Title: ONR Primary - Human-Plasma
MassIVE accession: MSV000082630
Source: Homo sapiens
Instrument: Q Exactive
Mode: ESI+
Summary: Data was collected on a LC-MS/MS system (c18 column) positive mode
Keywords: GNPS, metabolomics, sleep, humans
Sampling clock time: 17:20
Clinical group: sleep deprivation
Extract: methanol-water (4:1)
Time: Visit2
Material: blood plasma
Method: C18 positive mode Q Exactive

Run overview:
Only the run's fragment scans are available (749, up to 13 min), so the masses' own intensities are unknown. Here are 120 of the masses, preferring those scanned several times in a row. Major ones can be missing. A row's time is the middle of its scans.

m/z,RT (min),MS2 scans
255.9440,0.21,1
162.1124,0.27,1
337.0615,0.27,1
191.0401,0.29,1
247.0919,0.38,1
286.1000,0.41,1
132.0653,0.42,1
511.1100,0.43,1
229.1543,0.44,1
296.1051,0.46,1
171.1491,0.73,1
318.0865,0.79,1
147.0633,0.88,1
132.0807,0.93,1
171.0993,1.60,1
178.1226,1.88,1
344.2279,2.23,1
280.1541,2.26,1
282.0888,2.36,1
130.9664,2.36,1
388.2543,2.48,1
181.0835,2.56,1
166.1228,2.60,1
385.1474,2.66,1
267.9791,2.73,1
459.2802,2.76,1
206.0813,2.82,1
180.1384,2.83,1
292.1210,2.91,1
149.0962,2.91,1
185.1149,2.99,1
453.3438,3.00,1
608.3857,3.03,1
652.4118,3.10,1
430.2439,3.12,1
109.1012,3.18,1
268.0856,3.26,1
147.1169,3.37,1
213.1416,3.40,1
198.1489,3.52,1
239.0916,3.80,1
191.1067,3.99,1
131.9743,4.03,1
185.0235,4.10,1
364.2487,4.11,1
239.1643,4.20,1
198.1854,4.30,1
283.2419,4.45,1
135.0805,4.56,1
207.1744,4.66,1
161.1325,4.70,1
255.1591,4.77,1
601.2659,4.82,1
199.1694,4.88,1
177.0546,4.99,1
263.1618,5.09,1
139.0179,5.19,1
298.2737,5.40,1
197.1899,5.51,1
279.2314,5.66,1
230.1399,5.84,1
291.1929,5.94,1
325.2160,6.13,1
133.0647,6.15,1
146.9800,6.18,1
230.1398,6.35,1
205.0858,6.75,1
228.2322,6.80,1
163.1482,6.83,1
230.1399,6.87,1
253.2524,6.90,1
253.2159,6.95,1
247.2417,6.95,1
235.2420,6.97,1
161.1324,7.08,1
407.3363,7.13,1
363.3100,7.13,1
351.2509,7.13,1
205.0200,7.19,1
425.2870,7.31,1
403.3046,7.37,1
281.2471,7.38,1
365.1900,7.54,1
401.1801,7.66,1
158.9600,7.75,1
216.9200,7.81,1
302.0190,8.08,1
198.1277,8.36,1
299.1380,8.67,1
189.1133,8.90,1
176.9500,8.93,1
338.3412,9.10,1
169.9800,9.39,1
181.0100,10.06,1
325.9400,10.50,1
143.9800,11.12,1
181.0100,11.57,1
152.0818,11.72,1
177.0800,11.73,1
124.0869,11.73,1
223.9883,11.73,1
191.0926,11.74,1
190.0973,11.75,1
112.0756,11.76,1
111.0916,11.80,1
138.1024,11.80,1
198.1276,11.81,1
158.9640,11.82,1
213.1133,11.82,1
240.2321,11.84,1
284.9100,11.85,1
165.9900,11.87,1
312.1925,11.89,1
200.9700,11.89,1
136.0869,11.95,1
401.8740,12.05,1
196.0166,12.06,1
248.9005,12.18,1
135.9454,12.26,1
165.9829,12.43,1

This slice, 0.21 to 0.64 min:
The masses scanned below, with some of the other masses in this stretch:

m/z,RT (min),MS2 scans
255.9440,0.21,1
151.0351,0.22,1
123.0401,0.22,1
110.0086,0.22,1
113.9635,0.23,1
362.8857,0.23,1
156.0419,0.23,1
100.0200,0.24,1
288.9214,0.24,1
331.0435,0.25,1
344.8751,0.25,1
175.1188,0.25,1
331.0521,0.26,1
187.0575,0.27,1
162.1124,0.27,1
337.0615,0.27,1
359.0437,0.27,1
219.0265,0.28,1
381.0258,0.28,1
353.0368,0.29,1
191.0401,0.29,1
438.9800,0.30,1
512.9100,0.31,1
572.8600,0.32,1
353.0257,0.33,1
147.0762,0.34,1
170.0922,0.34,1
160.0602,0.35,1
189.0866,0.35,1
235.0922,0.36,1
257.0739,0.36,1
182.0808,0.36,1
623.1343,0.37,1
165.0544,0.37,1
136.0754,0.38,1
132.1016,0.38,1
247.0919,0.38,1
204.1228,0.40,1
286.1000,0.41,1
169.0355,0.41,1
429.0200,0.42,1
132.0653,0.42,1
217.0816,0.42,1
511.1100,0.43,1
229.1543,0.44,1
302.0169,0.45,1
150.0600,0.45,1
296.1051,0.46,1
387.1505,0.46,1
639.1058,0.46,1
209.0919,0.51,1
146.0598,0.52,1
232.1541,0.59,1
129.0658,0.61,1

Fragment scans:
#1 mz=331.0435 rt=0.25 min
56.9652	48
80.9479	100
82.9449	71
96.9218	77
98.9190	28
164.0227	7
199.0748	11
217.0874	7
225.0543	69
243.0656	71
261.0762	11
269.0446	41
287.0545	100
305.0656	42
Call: Precursor loses CO2 to 287.0545. No formula scored well. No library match.

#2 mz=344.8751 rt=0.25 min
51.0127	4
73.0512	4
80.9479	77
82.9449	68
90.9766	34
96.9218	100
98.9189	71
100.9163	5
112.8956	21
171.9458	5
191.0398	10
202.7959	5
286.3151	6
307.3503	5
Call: Reads as inorganic or metal-containing ion.

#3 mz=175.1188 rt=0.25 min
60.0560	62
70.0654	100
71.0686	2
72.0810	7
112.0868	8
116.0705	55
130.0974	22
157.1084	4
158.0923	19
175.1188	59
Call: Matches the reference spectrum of Arginine. Formula C6H14N4O2, ion [M+H]+, structure N=C(N)NCCCC(N)C(=O)O. Compound class: Carboxylic acids and derivatives.
Annotated peaks: 70.0654 = C4H8N+ (C2H7N3O2 lost); 72.0810 = C4H10N+ (C2H5N3O2 lost); 112.0868 = C5H10N3+ (CH5NO2 lost); 116.0705 = C5H10NO2+ (CH5N3 lost); 130.0974 = C5H12N3O+ (CH3NO lost); 157.1084 = C6H13N4O+ (H2O lost); 158.0923 = C6H12N3O2+ (NH3 lost); 175.1188 = C6H15N4O2+ precursor

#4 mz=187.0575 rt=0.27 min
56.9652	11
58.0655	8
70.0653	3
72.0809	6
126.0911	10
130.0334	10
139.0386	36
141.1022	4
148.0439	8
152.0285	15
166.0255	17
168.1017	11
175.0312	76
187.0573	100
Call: No formula scored well. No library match.

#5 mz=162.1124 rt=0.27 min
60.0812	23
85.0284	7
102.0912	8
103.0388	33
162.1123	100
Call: Ion formula C7H16NO3+; adduct and structure open.
Annotated peaks: 60.0812 = C3H10N+ (C4H6O3 lost); 85.0284 = C4H5O2+; 102.0912 = C5H12NO+ (C2H4O2 lost); 103.0388 = C4H7O3+ (C3H9N lost); 162.1123 = C7H16NO3+ precursor

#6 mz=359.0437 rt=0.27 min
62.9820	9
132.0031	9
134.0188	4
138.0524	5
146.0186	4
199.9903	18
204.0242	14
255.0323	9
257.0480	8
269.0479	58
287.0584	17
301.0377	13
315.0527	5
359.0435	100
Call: Tentative formulas, best first: C15H11N4O5S+ 0.46. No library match.

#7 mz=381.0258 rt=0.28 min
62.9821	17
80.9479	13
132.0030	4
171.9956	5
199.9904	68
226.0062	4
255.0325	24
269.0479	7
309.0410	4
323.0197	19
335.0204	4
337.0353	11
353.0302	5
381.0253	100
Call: Best ion formula, uncertain: C14H10ClF4N2O4+.
Annotated peaks: 226.0062 = C10H6ClFNO2+ (C4H4F3NO2 lost); 255.0325 = C11H9ClFN2O2+ (C3HF3O2 lost); 269.0479 = C12H9F2NO4+•; 309.0410 = C12H10ClF4N2O+ (C2O3 lost); 323.0197 = C12H8ClF4N2O2+ (C2H2O2 lost); 335.0204 = C13H8ClF4N2O2+ (CH2O2 lost); 337.0353 = C13H10ClF4N2O2+ (CO2 lost); 353.0302 = C13H10ClF4N2O3+ (CO lost); 381.0253 = C14H10ClF4N2O4+ precursor
Chance of each structure for C14H9ClF4N2O4 [M+H]+: flufenpyr, Cc1c(C(F)(F)F)cnn(-c2cc(OCC(=O)O)c(Cl)cc2F)c1=O (0.23); not listed (0.77)

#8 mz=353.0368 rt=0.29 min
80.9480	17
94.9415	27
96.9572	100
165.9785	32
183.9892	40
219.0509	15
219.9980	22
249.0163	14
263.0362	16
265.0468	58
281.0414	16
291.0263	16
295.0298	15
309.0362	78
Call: Reads as metal adduct ion.

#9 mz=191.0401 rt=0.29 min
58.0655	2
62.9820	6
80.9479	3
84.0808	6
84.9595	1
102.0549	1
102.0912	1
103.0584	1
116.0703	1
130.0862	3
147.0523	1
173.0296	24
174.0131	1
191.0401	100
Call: Precursor loses H2O to 173.0296. No formula scored well. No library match.

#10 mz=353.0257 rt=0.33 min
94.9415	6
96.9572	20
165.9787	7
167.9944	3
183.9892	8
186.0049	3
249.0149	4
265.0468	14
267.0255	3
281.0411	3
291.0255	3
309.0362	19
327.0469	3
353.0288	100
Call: Probably not a sample metabolite as such: calcium adduct ion, CaC10H14N2O8Na+.

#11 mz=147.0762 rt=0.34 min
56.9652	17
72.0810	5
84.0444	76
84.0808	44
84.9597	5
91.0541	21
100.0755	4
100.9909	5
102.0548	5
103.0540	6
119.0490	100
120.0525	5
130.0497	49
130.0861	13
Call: Ion formula C5H11N2O3+; adduct and structure open.

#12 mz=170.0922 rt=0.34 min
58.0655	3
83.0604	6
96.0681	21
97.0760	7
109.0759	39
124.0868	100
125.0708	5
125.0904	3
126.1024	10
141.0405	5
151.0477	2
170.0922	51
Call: [M+H]+, C7H11N3O2, Cn1cncc1CC(N)C(=O)O, 3-methylhistidine [level 2] The isomer 1-Methyl-L-histidine (Cn1cnc(CC(N)C(=O)O)c1) fits about as well. Compound class: Organic acids and derivatives > Carboxylic acids and derivatives.
Annotated peaks: 83.0604 = C4H7N2+ (C3H5NO2 lost); 97.0760 = C5H9N2+ (C2H3NO2 lost); 109.0759 = C6H9N2+ (CH3NO2 lost); 124.0868 = C6H10N3+ (CH2O2 lost); 125.0708 = C6H9N2O+ (CH3NO lost); 126.1024 = C6H12N3+ (CO2 lost); 170.0922 = C7H12N3O2+ precursor

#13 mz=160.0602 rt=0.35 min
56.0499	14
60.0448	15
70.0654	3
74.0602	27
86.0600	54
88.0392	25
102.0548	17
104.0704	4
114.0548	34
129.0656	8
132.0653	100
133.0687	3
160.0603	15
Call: Ion formula C6H10NO4+; adduct and structure open. Class: Carboxylic acids and derivatives. May be an in-source fragment.
Annotated peaks: 56.0499 = C3H6N+ (C3H4O4 lost); 60.0448 = C2H6NO+ (C4H4O3 lost); 74.0602 = C3H8NO+ (C3H2O3 lost); 86.0600 = C4H8NO+ (C2H2O3 lost); 88.0392 = C3H6NO2+ (C3H4O2 lost); 102.0548 = C4H8NO2+ (C2H2O2 lost); 114.0548 = C5H8NO2+ (CH2O2 lost); 132.0653 = C5H10NO3+ (CO lost); 160.0603 = C6H10NO4+ precursor

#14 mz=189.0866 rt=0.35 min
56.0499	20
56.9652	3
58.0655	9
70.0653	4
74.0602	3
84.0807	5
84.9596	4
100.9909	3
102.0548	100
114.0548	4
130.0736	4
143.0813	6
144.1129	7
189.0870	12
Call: Ion formula C7H13N2O4+; adduct and structure open. Class: Carboxylic acids and derivatives. May be an in-source fragment.
Annotated peaks: 56.0499 = C3H6N+ (C4H7NO4 lost); 58.0655 = C3H8N+ (C4H5NO4 lost); 70.0653 = C4H8N+ (C3H5NO4 lost); 84.0807 = C5H10N+ (C2H3NO4 lost); 102.0548 = C4H8NO2+ (C3H5NO2 lost); 143.0813 = C6H11N2O2+ (CH2O2 lost); 189.0870 = C7H13N2O4+ precursor

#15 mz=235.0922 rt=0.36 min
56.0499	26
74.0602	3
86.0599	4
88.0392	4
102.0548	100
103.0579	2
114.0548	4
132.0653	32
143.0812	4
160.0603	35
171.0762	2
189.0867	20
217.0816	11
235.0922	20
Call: [M+H]+ of C8H14N2O6, probably Ethylenediaminetriacetic acid, O=C(O)CNCCN(CC(=O)O)CC(=O)O. Class: Carboxylic acids and derivatives.
Annotated peaks: 56.0499 = C3H6N+ (C5H9NO6 lost); 102.0548 = C4H8NO2+ (C4H7NO4 lost); 132.0653 = C5H10NO3+ (C3H5NO3 lost); 160.0603 = C6H10NO4+ (C2H5NO2 lost); 189.0867 = C7H13N2O4+ (CH2O2 lost); 217.0816 = C8H13N2O5+ (H2O lost); 235.0922 = C8H15N2O6+ precursor
Chance of each structure for C8H14N2O6 [M+H]+: Ethylenediaminetriacetic acid, O=C(O)CNCCN(CC(=O)O)CC(=O)O (0.71); not listed (0.29)

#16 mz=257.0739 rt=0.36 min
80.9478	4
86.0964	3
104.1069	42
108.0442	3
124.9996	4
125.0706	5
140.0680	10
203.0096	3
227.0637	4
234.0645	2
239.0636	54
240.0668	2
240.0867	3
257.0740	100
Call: Elutes with scan 15, and the two masses fit one molecule, C8H14N2O6, as [M+H]+ there and [M+Na]+ here. So this ion is probably C8H14N2NaO6+.
Annotated peaks: 86.0964 = C5H12N+ (C3H2NNaO6 lost); 104.1069 = C5H14NO+ (C3NNaO5 lost); 108.0442 = C6H6NO+; 125.0706 = C6H9N2O+ (C2H5NaO5 lost); 140.0680 = C5H11NNaO2+ (C3H3NO4 lost); 227.0637 = C7H12N2NaO5+ (CH2O lost); 239.0636 = C8H12N2NaO5+ (H2O lost); 257.0740 = C8H14N2NaO6+ precursor
Chance of each structure for C8H14N2O6 [M+Na]+: Ethylenediaminetriacetic acid, O=C(O)CNCCN(CC(=O)O)CC(=O)O (0.43); not listed (0.57)

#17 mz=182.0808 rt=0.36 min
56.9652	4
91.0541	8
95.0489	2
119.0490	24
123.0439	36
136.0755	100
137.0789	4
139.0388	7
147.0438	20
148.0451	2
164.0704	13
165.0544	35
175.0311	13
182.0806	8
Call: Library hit: Tyrosine; C9H11NO3; [M+H]+; NC(Cc1ccc(O)cc1)C(=O)O. Belongs to Organic acids and derivatives / Carboxylic acids and derivatives.
Annotated peaks: 91.0541 = C7H7+ (C2H5NO3 lost); 95.0489 = C6H7O+ (C3H5NO2 lost); 119.0490 = C8H7O+ (CH5NO2 lost); 123.0439 = C7H7O2+ (C2H5NO lost); 136.0755 = C8H10NO+ (CH2O2 lost); 147.0438 = C9H7O2+ (H2O + NH3 lost); 165.0544 = C9H9O3+ (NH3 lost); 182.0806 = C9H12NO3+ precursor

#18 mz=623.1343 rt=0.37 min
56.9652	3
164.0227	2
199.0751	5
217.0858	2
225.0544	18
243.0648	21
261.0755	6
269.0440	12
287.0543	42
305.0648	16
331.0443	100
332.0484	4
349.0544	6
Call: Tentative formulas, best first: C38H23O9+ 0.44; C29H28NaO14+ 0.22. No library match.

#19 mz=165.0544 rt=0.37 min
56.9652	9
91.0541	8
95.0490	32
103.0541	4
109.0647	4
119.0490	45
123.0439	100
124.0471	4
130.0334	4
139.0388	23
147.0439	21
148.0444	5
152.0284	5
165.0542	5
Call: Appears at about the same time as scan 17, and the two masses fit one molecule, C9H11NO3, as [M+H]+ there and [M+H-NH3]+ here. So this ion is probably C9H9O3+.
Annotated peaks: 91.0541 = C7H7+ (C2H2O3 lost); 95.0490 = C6H7O+ (C3H2O2 lost); 119.0490 = C8H7O+ (CH2O2 lost); 123.0439 = C7H7O2+ (C2H2O lost); 139.0388 = C7H7O3+ (C2H2 lost); 147.0439 = C9H7O2+ (H2O lost); 165.0542 = C9H9O3+ precursor

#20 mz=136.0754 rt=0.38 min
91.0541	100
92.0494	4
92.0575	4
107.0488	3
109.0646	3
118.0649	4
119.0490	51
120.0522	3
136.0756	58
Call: Ion formula C8H10NO+; adduct and structure open. May be an in-source fragment.
Annotated peaks: 91.0541 = C7H7+ (CH3NO lost); 92.0494 = C6H6N+ (C2H4O lost); 118.0649 = C8H8N+ (H2O lost); 119.0490 = C8H7O+ (NH3 lost); 136.0756 = C8H10NO+ precursor

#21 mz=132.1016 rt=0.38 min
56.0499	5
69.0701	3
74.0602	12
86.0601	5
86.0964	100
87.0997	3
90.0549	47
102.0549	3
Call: [M+H]+ of C6H13NO2; a weak lead is Leucine, CC(C)CC(N)C(=O)O or something close to it. Class: Carboxylic acids and derivatives.
Annotated peaks: 56.0499 = C3H6N+ (C3H8O2 lost); 74.0602 = C3H8NO+ (C3H6O lost); 86.0601 = C4H8NO+ (C2H6O lost); 86.0964 = C5H12N+ (CH2O2 lost); 90.0549 = C3H8NO2+ (C3H6 lost)

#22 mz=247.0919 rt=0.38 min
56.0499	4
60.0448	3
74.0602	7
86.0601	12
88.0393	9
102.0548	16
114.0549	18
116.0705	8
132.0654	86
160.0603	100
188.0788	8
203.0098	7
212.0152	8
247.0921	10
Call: Ion formula C9H15N2O6+; adduct and structure open. Class: Carboxylic acids and derivatives.
Annotated peaks: 74.0602 = C3H8NO+ (C6H7NO5 lost); 86.0601 = C4H8NO+ (C5H7NO5 lost); 88.0393 = C3H6NO2+ (C6H9NO4 lost); 102.0548 = C4H8NO2+ (C5H7NO4 lost); 114.0549 = C5H8NO2+ (C4H7NO4 lost); 116.0705 = C5H10NO2+ (C4H5NO4 lost); 132.0654 = C5H10NO3+ (C4H5NO3 lost); 160.0603 = C6H10NO4+ (C3H5NO2 lost); 247.0921 = C9H15N2O6+ precursor
Chance of each structure: O=C(O)CN(CO)CCN(CC(=O)O)CC(=O)O as [M+H-H2O]+ (0.17); C=[N+](CCN(CC(=O)O)CC(=O)O)CC(=O)O as [M]+ (0.06); not listed (0.77)

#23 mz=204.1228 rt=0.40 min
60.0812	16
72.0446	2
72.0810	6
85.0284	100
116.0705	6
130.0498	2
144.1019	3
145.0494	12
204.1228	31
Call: Level 2: Acetylcarnitine | C9H18NO4 | [M]+ | CC(=O)OC(CC(=O)O)C[N+](C)(C)C Lipid shorthand: CAR 2:0. Compound class: Fatty Acyls.
Annotated peaks: 60.0812 = C3H10N+ protonated trimethylamine; 85.0284 = C4H5O2+ acylcarnitine marker; 144.1019 = C7H14NO2+ (C2H4O2 lost); 145.0494 = C6H9O4+ (C3H9N lost); 204.1228 = C9H18NO4+ precursor

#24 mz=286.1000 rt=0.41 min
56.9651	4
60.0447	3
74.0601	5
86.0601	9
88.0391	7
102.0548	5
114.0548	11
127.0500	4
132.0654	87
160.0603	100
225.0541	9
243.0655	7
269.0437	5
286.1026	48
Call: Small ions: 132.0654 C5H10NO3+, 114.0548 C5H8NO2+, 102.0548 C4H8NO2+, 88.0391 C3H6NO2+, 86.0601 C4H8NO+, 74.0601 C3H8NO+. No formula scored well. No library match.

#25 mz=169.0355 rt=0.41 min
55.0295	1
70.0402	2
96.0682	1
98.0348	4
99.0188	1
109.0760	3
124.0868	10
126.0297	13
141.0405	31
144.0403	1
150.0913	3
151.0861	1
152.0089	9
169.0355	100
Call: [M+H]+ of C5H4N4O3, probably Uric acid, O=c1[nH]c(=O)c2[nH]c(O)nc2[nH]1. Class: Imidazopyrimidines.
Annotated peaks: 98.0348 = C3H4N3O+ (C2HNO2 lost); 126.0297 = C4H4N3O2+ (HNCO lost); 141.0405 = C4H5N4O2+ (CO lost); 169.0355 = C5H5N4O3+ precursor
Chance of each structure for C5H4N4O3 [M+H]+: Uric acid, O=c1[nH]c(=O)c2[nH]c(O)nc2[nH]1 (0.87); 2,4-dihydro-1H-pyrazolo[4,3-d]pyrimidine-3,5,7-trione, O=c1[nH]c(=O)c2[nH][nH]c(=O)c2[nH]1 (0.04); not listed (0.09)

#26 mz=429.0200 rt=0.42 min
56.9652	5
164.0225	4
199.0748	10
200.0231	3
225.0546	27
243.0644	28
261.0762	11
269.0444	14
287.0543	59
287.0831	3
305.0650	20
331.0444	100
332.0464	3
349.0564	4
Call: Precursor loses H3PO4 to 331.0444. Tentative formulas, best first: C10H15N4O11P2+ 0.79. The first would be C10H14N4O11P2 as [M+H]+. Under C10H15N4O11P2+: peaks explained: 331.0444 C10H12N4O7P+, 305.0650 C9H14N4O6P+, 287.0543 C9H12N4O5P+, 243.0644 C8H12N4O3P+, 164.0225 C3H7N3O3P+. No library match.

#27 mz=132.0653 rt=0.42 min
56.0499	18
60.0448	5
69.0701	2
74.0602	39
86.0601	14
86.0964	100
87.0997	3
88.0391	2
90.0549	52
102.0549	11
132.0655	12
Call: Ion formula C5H10NO3+; adduct and structure open. Class: Carboxylic acids and derivatives. May be an in-source fragment.
Annotated peaks: 56.0499 = C3H6N+ (C2H4O3 lost); 60.0448 = C2H6NO+ (C3H4O2 lost); 74.0602 = C3H8NO+ (C2H2O2 lost); 86.0601 = C4H8NO+ (CH2O2 lost); 90.0549 = C3H8NO2+ (C2H2O lost); 102.0549 = C4H8NO2+ (CH2O lost); 132.0655 = C5H10NO3+ precursor

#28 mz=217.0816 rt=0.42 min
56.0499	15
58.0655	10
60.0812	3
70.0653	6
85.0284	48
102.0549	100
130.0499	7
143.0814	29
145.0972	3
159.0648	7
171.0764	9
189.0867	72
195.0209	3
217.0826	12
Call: Elutes with scan 15, and the two masses fit one molecule, C8H14N2O6, as [M+H]+ there and [M+H-H2O]+ here. That would make the ion C8H13N2O5+.
Annotated peaks: 56.0499 = C3H6N+ (C5H7NO5 lost); 58.0655 = C3H8N+ (C5H5NO5 lost); 70.0653 = C4H8N+ (C4H5NO5 lost); 85.0284 = C4H5O2+ (C4H8N2O3 lost); 102.0549 = C4H8NO2+ (C4H5NO3 lost); 130.0499 = C5H8NO3+ (C3H5NO2 lost); 143.0814 = C6H11N2O2+ (C2H2O3 lost); 159.0648 = C7H11O4+ (CH2N2O lost); 171.0764 = C7H11N2O3+ (CH2O2 lost); 189.0867 = C7H13N2O4+ (CO lost); 217.0826 = C8H13N2O5+ precursor
Chance of each structure: 2-[4-(carboxymethyl)-3-oxopiperazin-1-yl]acetic acid, O=C(O)CN1CCN(CC(=O)O)C(=O)C1 as [M+H]+ (0.29); Ethylenediaminetriacetic acid, O=C(O)CNCCN(CC(=O)O)CC(=O)O as [M+H-H2O]+ (0.18); not listed (0.53)

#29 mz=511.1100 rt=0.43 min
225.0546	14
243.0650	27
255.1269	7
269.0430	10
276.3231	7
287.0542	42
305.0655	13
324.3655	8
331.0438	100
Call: Tentative formulas, best first: C22H23O14+ 0.34. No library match.

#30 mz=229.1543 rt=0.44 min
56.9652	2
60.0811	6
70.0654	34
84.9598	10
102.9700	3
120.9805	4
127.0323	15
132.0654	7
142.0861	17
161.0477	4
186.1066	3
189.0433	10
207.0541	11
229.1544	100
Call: Tentatively Tmap, CC(C(=O)N1CCCC1C(=O)[O-])[N+](C)(C)C (C11H21N2O3, [M]+). Class: Carboxylic acids and derivatives. This scan alone may not settle the call.
Annotated peaks: 60.0811 = C3H10N+ (C8H11NO3 lost); 70.0654 = C4H8N+ (C7H13NO3 lost); 132.0654 = C5H10NO3+ (C6H11N lost); 142.0861 = C7H12NO2+ (C4H9NO lost); 229.1544 = C11H21N2O3+ precursor
Chance of each structure for C11H20N2O3 [M]+: Tmap, CC(C(=O)N1CCCC1C(=O)[O-])[N+](C)(C)C (0.65); not listed (0.35)

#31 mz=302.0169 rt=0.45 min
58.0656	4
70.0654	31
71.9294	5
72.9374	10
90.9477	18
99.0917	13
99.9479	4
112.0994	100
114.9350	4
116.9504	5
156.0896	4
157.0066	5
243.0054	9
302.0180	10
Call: Small ions: 99.0917 C5H11N2+, 70.0654 C4H8N+. No formula scored well. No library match.

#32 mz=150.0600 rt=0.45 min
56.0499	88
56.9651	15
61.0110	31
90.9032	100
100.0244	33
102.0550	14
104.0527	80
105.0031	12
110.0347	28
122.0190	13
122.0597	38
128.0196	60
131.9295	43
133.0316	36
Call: Precursor loses C2H7N to 105.0031. Small ions: 102.0550 C4H8NO2+, 56.0499 C3H6N+. No formula scored well. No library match.

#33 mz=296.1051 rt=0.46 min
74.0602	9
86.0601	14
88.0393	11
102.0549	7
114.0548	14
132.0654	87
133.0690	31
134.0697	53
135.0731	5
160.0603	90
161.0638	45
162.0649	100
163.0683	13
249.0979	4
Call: Small ions: 132.0654 C5H10NO3+, 114.0548 C5H8NO2+, 102.0549 C4H8NO2+, 88.0393 C3H6NO2+, 86.0601 C4H8NO+, 74.0602 C3H8NO+. No formula scored well. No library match.

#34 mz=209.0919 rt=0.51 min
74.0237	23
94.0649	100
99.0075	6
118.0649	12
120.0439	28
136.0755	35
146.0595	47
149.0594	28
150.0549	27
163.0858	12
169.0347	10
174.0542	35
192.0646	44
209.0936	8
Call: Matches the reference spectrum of Kynurenine. Formula C10H12N2O3, ion [M+H]+, structure Nc1ccccc1C(=O)CC(N)C(=O)O. (Organooxygen compounds).
Annotated peaks: 74.0237 = C2H4NO2+ (C8H9NO lost); 94.0649 = C6H8N+ (C4H5NO3 lost); 99.0075 = C4H3O3+ (C6H10N2 lost); 118.0649 = C8H8N+ (C2H5NO3 lost); 120.0439 = C7H6NO+ (C3H7NO2 lost); 136.0755 = C8H10NO+ (C2H3NO2 lost); 146.0595 = C9H8NO+ (CH5NO2 lost); 150.0549 = C8H8NO2+ (C2H5NO lost); 163.0858 = C9H11N2O+ (CH2O2 lost); 174.0542 = C10H8NO2+ (H2O + NH3 lost); 192.0646 = C10H10NO3+ (NH3 lost); 209.0936 = C10H13N2O3+ precursor

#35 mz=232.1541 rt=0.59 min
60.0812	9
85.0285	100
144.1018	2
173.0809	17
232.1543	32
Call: CAR 4:0, C11H21NO4, [M+H]+; acylcarnitine by its class-specific fragments.
Annotated peaks: 60.0812 = C3H10N+ (C8H12O4 lost); 85.0285 = C4H5O2+ (C7H17NO2 lost); 173.0809 = C8H13O4+ (C3H9N lost); 232.1543 = C11H22NO4+ precursor

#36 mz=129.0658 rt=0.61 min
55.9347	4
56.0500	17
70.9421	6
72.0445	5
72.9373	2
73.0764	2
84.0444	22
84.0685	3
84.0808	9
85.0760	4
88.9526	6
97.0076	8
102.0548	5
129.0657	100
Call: Ion formula C5H9N2O2+; adduct and structure open. Class: Carboxylic acids and derivatives.
Annotated peaks: 56.0500 = C3H6N+ (C2H3NO2 lost); 72.0445 = C3H6NO+ (C2H3NO lost); 73.0764 = C3H9N2+ (C2O2 lost); 84.0444 = C4H6NO+ (CH3NO lost); 85.0760 = C4H9N2+ (CO2 lost); 102.0548 = C4H8NO2+ (HCN lost); 129.0657 = C5H9N2O2+ precursor

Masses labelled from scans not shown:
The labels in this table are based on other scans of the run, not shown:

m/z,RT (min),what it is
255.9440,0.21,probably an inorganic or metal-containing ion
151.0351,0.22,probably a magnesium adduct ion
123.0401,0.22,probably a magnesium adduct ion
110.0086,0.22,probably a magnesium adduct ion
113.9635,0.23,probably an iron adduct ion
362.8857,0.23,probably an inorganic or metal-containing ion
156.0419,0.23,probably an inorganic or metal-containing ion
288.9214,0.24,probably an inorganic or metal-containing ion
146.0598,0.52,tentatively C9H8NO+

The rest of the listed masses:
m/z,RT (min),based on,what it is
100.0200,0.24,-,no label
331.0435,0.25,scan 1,no label
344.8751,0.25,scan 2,probably an inorganic or metal-containing ion
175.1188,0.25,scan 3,"putatively Arginine, C6H14N4O2 [M+H]+"
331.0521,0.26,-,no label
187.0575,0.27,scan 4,no label
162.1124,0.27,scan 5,C7H16NO3+
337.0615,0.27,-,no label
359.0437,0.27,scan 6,no label
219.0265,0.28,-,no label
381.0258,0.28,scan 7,tentatively C14H10ClF4N2O4+
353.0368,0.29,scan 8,probably a metal adduct ion
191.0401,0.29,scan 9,no label
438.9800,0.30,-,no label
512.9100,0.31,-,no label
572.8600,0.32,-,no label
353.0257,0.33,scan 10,probably a calcium adduct ion
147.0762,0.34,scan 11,probably C5H11N2O3+
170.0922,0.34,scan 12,"putatively 3-methylhistidine or an isomer, C7H11N3O2 [M+H]+"
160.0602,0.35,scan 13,C6H10NO4+
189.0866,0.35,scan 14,C7H13N2O4+
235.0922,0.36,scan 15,"likely Ethylenediaminetriacetic acid, C8H14N2O6 [M+H]+"
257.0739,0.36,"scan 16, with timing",probably [M+Na]+ of the molecule that gives 235.0922 (likely Ethylenediaminetriacetic acid)
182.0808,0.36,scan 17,"putatively Tyrosine, C9H11NO3 [M+H]+"
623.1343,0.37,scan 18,no label
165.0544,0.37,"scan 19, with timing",probably [M+H-NH3]+ of the molecule that gives 182.0808 (putatively Tyrosine)
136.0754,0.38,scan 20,C8H10NO+
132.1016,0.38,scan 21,"tentatively Leucine or an isomer, C6H13NO2 [M+H]+"
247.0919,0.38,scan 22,C9H15N2O6+
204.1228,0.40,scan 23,"putatively Acetylcarnitine, C9H18NO4 [M]+"
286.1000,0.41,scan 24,no label
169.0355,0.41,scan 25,"likely Uric acid, C5H4N4O3 [M+H]+"
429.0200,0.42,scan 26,no label
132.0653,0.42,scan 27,C5H10NO3+
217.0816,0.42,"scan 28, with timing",probably [M+H-H2O]+ of the molecule that gives 235.0922 (likely Ethylenediaminetriacetic acid)
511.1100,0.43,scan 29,no label
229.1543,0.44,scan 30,"tentatively Tmap, C11H21N2O3 [M]+"
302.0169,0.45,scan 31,no label
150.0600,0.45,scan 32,no label
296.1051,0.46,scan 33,no label
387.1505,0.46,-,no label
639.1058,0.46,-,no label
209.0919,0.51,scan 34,"putatively Kynurenine, C10H12N2O3 [M+H]+"
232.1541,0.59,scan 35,"CAR 4:0, C11H21NO4 [M+H]+"
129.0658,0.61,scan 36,C5H9N2O2+

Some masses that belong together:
- At 0.36 min, 3 masses probably come from one molecule, likely Ethylenediaminetriacetic acid (C8H14N2O6): 235.0922 [M+H]+, 257.0739 [M+Na]+ and 217.0816 [M+H-H2O]+.
- At 0.36 min, 2 masses probably come from one molecule, putatively Tyrosine (C9H11NO3): 182.0808 [M+H]+ and 165.0544 [M+H-NH3]+.